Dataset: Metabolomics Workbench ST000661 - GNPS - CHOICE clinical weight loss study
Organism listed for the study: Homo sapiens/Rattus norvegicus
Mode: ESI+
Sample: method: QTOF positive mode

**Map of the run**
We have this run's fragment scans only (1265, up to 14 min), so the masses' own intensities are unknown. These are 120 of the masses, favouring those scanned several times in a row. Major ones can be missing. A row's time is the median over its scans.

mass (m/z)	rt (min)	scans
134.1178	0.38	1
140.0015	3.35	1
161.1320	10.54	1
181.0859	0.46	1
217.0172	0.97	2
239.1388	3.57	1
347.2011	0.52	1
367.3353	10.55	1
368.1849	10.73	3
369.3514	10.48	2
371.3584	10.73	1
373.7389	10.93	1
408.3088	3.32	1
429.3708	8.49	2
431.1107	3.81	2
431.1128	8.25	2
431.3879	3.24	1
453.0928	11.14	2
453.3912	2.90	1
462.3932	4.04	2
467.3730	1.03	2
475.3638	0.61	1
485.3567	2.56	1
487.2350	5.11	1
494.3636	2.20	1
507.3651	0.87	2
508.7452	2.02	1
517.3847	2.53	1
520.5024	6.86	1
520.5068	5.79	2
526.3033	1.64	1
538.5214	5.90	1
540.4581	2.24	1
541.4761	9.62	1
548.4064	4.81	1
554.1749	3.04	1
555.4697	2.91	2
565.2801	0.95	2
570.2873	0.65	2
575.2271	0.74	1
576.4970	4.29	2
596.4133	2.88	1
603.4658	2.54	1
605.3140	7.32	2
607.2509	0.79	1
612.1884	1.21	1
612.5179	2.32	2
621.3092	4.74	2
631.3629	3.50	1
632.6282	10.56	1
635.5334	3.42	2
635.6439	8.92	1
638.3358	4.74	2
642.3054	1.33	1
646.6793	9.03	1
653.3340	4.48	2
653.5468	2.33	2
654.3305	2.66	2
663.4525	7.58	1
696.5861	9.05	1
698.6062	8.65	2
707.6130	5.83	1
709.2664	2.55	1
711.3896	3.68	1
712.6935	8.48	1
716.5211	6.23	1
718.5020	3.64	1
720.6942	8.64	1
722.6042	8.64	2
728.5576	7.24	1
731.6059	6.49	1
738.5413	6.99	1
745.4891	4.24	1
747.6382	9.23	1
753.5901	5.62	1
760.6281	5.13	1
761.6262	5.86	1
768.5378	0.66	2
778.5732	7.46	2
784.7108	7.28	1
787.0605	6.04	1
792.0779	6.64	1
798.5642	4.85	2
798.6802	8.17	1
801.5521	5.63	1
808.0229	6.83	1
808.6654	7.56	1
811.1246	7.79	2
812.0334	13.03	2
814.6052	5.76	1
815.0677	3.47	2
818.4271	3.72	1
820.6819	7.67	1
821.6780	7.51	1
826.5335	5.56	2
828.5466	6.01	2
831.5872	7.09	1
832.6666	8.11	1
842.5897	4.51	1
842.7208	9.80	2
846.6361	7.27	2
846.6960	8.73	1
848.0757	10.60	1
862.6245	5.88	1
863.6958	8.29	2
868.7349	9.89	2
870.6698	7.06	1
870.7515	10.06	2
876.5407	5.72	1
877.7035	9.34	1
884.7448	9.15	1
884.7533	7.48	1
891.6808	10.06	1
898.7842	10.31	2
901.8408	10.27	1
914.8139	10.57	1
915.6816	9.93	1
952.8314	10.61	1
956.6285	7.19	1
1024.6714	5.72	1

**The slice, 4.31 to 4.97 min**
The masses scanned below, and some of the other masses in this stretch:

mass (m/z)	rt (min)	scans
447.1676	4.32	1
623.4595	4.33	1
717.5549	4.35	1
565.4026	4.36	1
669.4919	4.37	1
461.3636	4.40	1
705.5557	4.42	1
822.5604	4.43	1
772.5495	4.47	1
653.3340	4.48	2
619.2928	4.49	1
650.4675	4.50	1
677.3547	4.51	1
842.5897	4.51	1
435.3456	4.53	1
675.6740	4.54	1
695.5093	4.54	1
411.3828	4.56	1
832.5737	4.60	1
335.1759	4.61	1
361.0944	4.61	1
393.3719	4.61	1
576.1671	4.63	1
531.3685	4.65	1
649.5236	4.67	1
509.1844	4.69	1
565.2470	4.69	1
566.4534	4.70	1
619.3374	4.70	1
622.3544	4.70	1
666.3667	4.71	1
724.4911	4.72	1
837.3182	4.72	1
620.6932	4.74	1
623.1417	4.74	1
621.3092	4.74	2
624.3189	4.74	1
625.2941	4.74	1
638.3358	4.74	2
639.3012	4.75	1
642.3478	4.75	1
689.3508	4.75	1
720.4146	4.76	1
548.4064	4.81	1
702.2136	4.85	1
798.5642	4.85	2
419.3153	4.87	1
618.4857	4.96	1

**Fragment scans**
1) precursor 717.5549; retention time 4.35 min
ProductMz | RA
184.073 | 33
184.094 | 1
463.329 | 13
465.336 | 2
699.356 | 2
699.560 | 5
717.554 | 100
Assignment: Likely formula C39H77N2O7P ([M+H]+, ion C39H78N2O7P+). Confidence 0.85. Class: Sphingolipids. This scan alone may not settle the call.
Assigned peaks: 184.073 = C5H15NO4P+; 463.329 = C23H48N2O5P+; 465.336 = C24H50O6P+; 717.554 = C39H78N2O7P+ precursor

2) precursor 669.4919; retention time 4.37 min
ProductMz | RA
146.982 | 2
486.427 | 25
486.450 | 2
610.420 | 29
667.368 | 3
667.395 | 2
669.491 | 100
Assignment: Tentatively the lipid SM 30:1;O2 (C35H71N2O6P, [M+Na]+). Confidence 0.53.
Assigned peaks: 146.982 = C2H5NaO4P+; 486.427 = C30H57NNaO2+ (C5H14NO4P lost); 610.420 = C32H62NNaO6P+ (C3H9N lost); 669.491 = C35H71N2NaO6P+ precursor

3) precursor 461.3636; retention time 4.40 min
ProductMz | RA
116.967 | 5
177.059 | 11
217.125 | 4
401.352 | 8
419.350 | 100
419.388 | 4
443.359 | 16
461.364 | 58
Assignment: Ion formula probably C29H49O4+. This scan alone may not settle the call. Confidence 0.88.
Assigned peaks: 419.350 = C27H47O3+ (C2H2O lost); 461.364 = C29H49O4+ precursor

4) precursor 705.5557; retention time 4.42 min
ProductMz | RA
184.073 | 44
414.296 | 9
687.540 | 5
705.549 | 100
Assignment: Ion formula probably C38H78N2O7P+. Confidence 0.64.
Assigned peaks: 184.073 = C5H15NO4P+; 414.296 = C19H45NO6P+; 687.540 = C38H76N2O6P+ (H2O lost); 705.549 = C38H78N2O7P+ precursor

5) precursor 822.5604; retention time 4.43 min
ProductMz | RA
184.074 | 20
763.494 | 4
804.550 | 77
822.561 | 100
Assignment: Likely the lipid PC 38:6;O (C46H80NO9P, [M+H]+). Confidence 0.83.
Assigned peaks: 184.074 = C5H15NO4P+; 763.494 = C43H72O9P+ (C3H9N lost); 804.550 = C46H79NO8P+ (H2O lost); 822.561 = C46H81NO9P+ precursor

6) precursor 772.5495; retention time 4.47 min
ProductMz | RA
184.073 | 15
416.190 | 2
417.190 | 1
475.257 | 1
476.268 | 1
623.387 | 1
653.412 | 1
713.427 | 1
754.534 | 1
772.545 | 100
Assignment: Tentatively the lipid PC 34:3;O (C42H78NO9P, [M+H]+). Another ion of the same compound would help confirm this. Confidence 0.61.
Assigned peaks: 184.073 = C5H15NO4P+; 754.534 = C42H77NO8P+ (H2O lost); 772.545 = C42H79NO9P+ precursor

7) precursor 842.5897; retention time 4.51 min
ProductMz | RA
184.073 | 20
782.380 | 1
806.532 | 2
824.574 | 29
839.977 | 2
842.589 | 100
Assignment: Ion formula probably C46H85NO10P+. This scan alone may not settle the call.

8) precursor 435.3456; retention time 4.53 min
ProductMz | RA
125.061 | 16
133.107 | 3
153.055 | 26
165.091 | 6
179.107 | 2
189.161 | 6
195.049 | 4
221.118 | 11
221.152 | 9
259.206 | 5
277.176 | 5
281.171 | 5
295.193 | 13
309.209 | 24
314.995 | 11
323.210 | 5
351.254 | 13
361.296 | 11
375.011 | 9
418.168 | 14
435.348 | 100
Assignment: Ion formula probably C27H47O4+. This scan alone may not settle the call.

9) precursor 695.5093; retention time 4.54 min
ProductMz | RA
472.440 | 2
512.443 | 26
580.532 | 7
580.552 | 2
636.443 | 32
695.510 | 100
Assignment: Composition C37H73N2NaO6P+; not identified further.

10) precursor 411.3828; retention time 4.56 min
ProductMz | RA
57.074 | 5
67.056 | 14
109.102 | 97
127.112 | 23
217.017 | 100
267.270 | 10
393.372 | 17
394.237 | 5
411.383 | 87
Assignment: Ion formula probably C26H51O3+. Confidence 0.58.
Assigned peaks: 109.102 = C8H13+; 127.112 = C8H15O+; 267.270 = C18H35O+ (C8H16O2 lost); 393.372 = C26H49O2+ (H2O lost); 411.383 = C26H51O3+ precursor

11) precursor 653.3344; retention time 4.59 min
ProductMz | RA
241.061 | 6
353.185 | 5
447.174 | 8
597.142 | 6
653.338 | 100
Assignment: Ion formula probably C33H50N4NaO6S+. Confidence 0.54.
Assigned peaks: 447.174 = C24H28N2NaO3S+; 653.338 = C33H50N4NaO6S+ precursor
Ranked candidates for C33H50N4O6S [M+Na]+: 0.23 Remikiren, CC(C)(C)S(=O)(=O)CC(Cc1ccccc1)C(=O)NC(Cc1cnc[nH]1)C(=O)NC(CC1CCCCC1)C(O)C(O)C1CC1; 0.77 something else

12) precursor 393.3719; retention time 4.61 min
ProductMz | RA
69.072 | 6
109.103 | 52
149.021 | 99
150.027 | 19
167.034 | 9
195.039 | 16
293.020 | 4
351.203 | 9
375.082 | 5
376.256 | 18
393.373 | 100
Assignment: Ion formula probably C26H49O2+. This scan alone may not settle the call.

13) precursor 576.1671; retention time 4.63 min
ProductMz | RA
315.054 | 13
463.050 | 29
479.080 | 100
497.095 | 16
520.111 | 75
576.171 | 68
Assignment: Formula candidates: C27H30NO13+ 0.12.

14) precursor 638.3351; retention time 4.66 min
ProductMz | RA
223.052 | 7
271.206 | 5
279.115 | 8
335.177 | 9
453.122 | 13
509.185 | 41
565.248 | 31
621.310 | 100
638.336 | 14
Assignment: Ion formula probably C33H54NO7P2+. Confidence 0.59.
Assigned peaks: 223.052 = C11H12O3P+; 271.206 = C19H27O+; 279.115 = C15H20O3P+; 453.122 = C21H27O7P2+ (C12H27N lost); 509.185 = C25H35O7P2+ (C8H19N lost); 565.248 = C29H43O7P2+ (C4H11N lost); 621.310 = C33H51O7P2+ (NH3 lost); 638.336 = C33H54NO7P2+ precursor
Ranked candidates for C33H50O7P2 [M+NH4]+: 0.39 CC(C)(C)c1ccc(OP2OCC3(CO2)COP(=O)(Oc2ccc(C(C)(C)C)cc2C(C)(C)C)OC3)c(C(C)(C)C)c1; 0.61 something else

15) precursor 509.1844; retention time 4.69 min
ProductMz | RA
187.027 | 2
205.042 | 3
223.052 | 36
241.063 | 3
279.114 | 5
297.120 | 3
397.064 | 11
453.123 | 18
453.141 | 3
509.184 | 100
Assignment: Likely metal adduct ion. Confidence 0.66.

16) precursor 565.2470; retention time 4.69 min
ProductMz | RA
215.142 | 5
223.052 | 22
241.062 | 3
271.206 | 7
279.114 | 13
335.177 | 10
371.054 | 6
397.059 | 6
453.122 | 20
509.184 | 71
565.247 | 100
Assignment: Ion formula probably C29H43O7P2+. Confidence 0.58.
Assigned peaks: 215.142 = C15H19O+; 223.052 = C11H12O3P+; 241.062 = C11H14O4P+; 271.206 = C19H27O+; 397.059 = C17H19O7P2+ (C12H24 lost); 453.122 = C21H27O7P2+ (C8H16 lost); 509.184 = C25H35O7P2+ (C4H8 lost); 565.247 = C29H43O7P2+ precursor

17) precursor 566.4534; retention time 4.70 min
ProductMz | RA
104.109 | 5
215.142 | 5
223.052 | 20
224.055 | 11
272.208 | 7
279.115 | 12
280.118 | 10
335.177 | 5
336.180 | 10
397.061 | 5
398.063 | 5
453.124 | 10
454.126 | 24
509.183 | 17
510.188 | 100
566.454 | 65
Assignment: Ion formula probably C30H65NO6P+.

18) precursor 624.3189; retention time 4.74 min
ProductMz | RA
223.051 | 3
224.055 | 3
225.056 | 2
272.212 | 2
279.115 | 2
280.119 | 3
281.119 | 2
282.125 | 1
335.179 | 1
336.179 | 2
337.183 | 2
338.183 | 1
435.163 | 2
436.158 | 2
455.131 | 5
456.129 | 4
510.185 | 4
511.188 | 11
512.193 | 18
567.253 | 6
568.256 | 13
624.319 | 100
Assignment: Neutral losses: C4H8 to 568.256. Formula candidates: C32H50NO9S+ 0.14.

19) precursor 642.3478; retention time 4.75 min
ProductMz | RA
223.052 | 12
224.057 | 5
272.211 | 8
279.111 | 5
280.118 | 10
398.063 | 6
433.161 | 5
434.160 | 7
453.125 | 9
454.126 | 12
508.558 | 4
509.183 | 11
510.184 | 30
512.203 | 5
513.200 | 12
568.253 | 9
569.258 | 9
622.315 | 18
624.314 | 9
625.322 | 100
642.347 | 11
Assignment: Neutral losses: NH3 to 625.322.

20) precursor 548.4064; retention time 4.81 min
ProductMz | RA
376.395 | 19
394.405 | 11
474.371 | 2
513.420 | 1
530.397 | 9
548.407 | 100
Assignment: Neutral losses: H2O to 530.397. Formula candidates: C36H54NO3+ 0.68; C31H54N3O5+ 0.30. Assuming C36H54NO3+: fragment formulas: 530.397 C36H52NO2+, 474.371 C33H48NO+.

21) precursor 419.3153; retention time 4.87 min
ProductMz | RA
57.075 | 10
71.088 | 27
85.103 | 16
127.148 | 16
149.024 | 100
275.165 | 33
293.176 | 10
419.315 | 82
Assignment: Likely formula C26H42O4 ([M+H]+, ion C26H43O4+). Confidence 0.71. Class: Benzene and substituted derivatives. This scan alone may not settle the call.
Assigned peaks: 127.148 = C9H19+; 149.024 = C8H5O3+; 275.165 = C17H23O3+ (C9H20O lost); 293.176 = C17H25O4+ (C9H18 lost); 419.315 = C26H43O4+ precursor
Ranked candidates for C26H42O4 [M+H]+: 0.27 Diisononyl phthalate, CC(C)CCCCCCOC(=O)c1ccccc1C(=O)OCCCCCCC(C)C; 0.05 Dinonyl phthalate, CCCCCCCCCOC(=O)c1ccccc1C(=O)OCCCCCCCCC; 0.04 bis(2,6-dimethylheptan-2-yl) benzene-1,2-dicarboxylate, CC(C)CCCC(C)(C)OC(=O)c1ccccc1C(=O)OC(C)(C)CCCC(C)C; 0.04 Octyl decyl phthalate, CCCCCCCCCCOC(=O)c1ccccc1C(=O)OCCCCCCCC; 0.03 bis(2,6-dimethylheptan-2-yl) benzene-1,4-dicarboxylate, CC(C)CCCC(C)(C)OC(=O)c1ccc(C(=O)OC(C)(C)CCCC(C)C)cc1; 0.57 something else

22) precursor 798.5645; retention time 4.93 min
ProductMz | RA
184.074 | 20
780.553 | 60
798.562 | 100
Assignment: Likely formula C44H80NO9P ([M+H]+, ion C44H81NO9P+). Confidence 0.88. Class: Glycerophospholipids.
Assigned peaks: 184.074 = C5H15NO4P+; 780.553 = C44H79NO8P+ (H2O lost); 798.562 = C44H81NO9P+ precursor

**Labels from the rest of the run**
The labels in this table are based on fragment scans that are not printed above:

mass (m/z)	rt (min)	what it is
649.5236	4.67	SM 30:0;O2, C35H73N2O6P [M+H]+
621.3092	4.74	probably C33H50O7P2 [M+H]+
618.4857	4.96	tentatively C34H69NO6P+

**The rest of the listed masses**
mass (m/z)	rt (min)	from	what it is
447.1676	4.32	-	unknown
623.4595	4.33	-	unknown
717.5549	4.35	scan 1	probably C39H77N2O7P [M+H]+
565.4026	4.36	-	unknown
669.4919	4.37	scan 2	tentatively SM 30:1;O2, C35H71N2O6P [M+Na]+
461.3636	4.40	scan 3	tentatively C29H49O4+
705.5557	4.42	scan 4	tentatively C38H78N2O7P+
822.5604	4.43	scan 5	likely PC 38:6;O, C46H80NO9P [M+H]+
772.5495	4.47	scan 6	tentatively PC 34:3;O, C42H78NO9P [M+H]+
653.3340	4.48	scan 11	tentatively C33H50N4NaO6S+
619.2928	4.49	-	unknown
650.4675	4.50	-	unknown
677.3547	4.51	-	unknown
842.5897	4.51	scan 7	tentatively C46H85NO10P+
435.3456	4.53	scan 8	tentatively C27H47O4+
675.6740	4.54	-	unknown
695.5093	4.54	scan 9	probably C37H73N2NaO6P+
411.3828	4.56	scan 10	tentatively C26H51O3+
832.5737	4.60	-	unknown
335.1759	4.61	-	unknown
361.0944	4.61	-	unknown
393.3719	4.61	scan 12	tentatively C26H49O2+
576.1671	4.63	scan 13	unknown
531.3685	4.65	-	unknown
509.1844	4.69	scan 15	probably a metal adduct ion
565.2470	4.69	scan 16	tentatively C29H43O7P2+
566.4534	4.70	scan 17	tentatively C30H65NO6P+
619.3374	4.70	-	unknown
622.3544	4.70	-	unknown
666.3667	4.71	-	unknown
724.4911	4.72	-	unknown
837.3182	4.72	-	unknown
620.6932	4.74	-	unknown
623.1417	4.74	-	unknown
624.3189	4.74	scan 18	unknown
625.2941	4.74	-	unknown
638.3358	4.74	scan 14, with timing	probably [M+NH4]+ of the molecule that gives 621.3092 (C33H50O7P2)
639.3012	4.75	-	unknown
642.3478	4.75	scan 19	unknown
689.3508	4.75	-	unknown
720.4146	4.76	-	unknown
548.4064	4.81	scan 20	unknown
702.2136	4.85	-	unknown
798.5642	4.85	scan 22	probably C44H80NO9P [M+H]+
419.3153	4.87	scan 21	probably C26H42O4 [M+H]+

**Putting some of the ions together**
- At 4.74 min, 2 masses probably come from one molecule, C33H50O7P2: 621.3092 [M+H]+ and 638.3358 [M+NH4]+.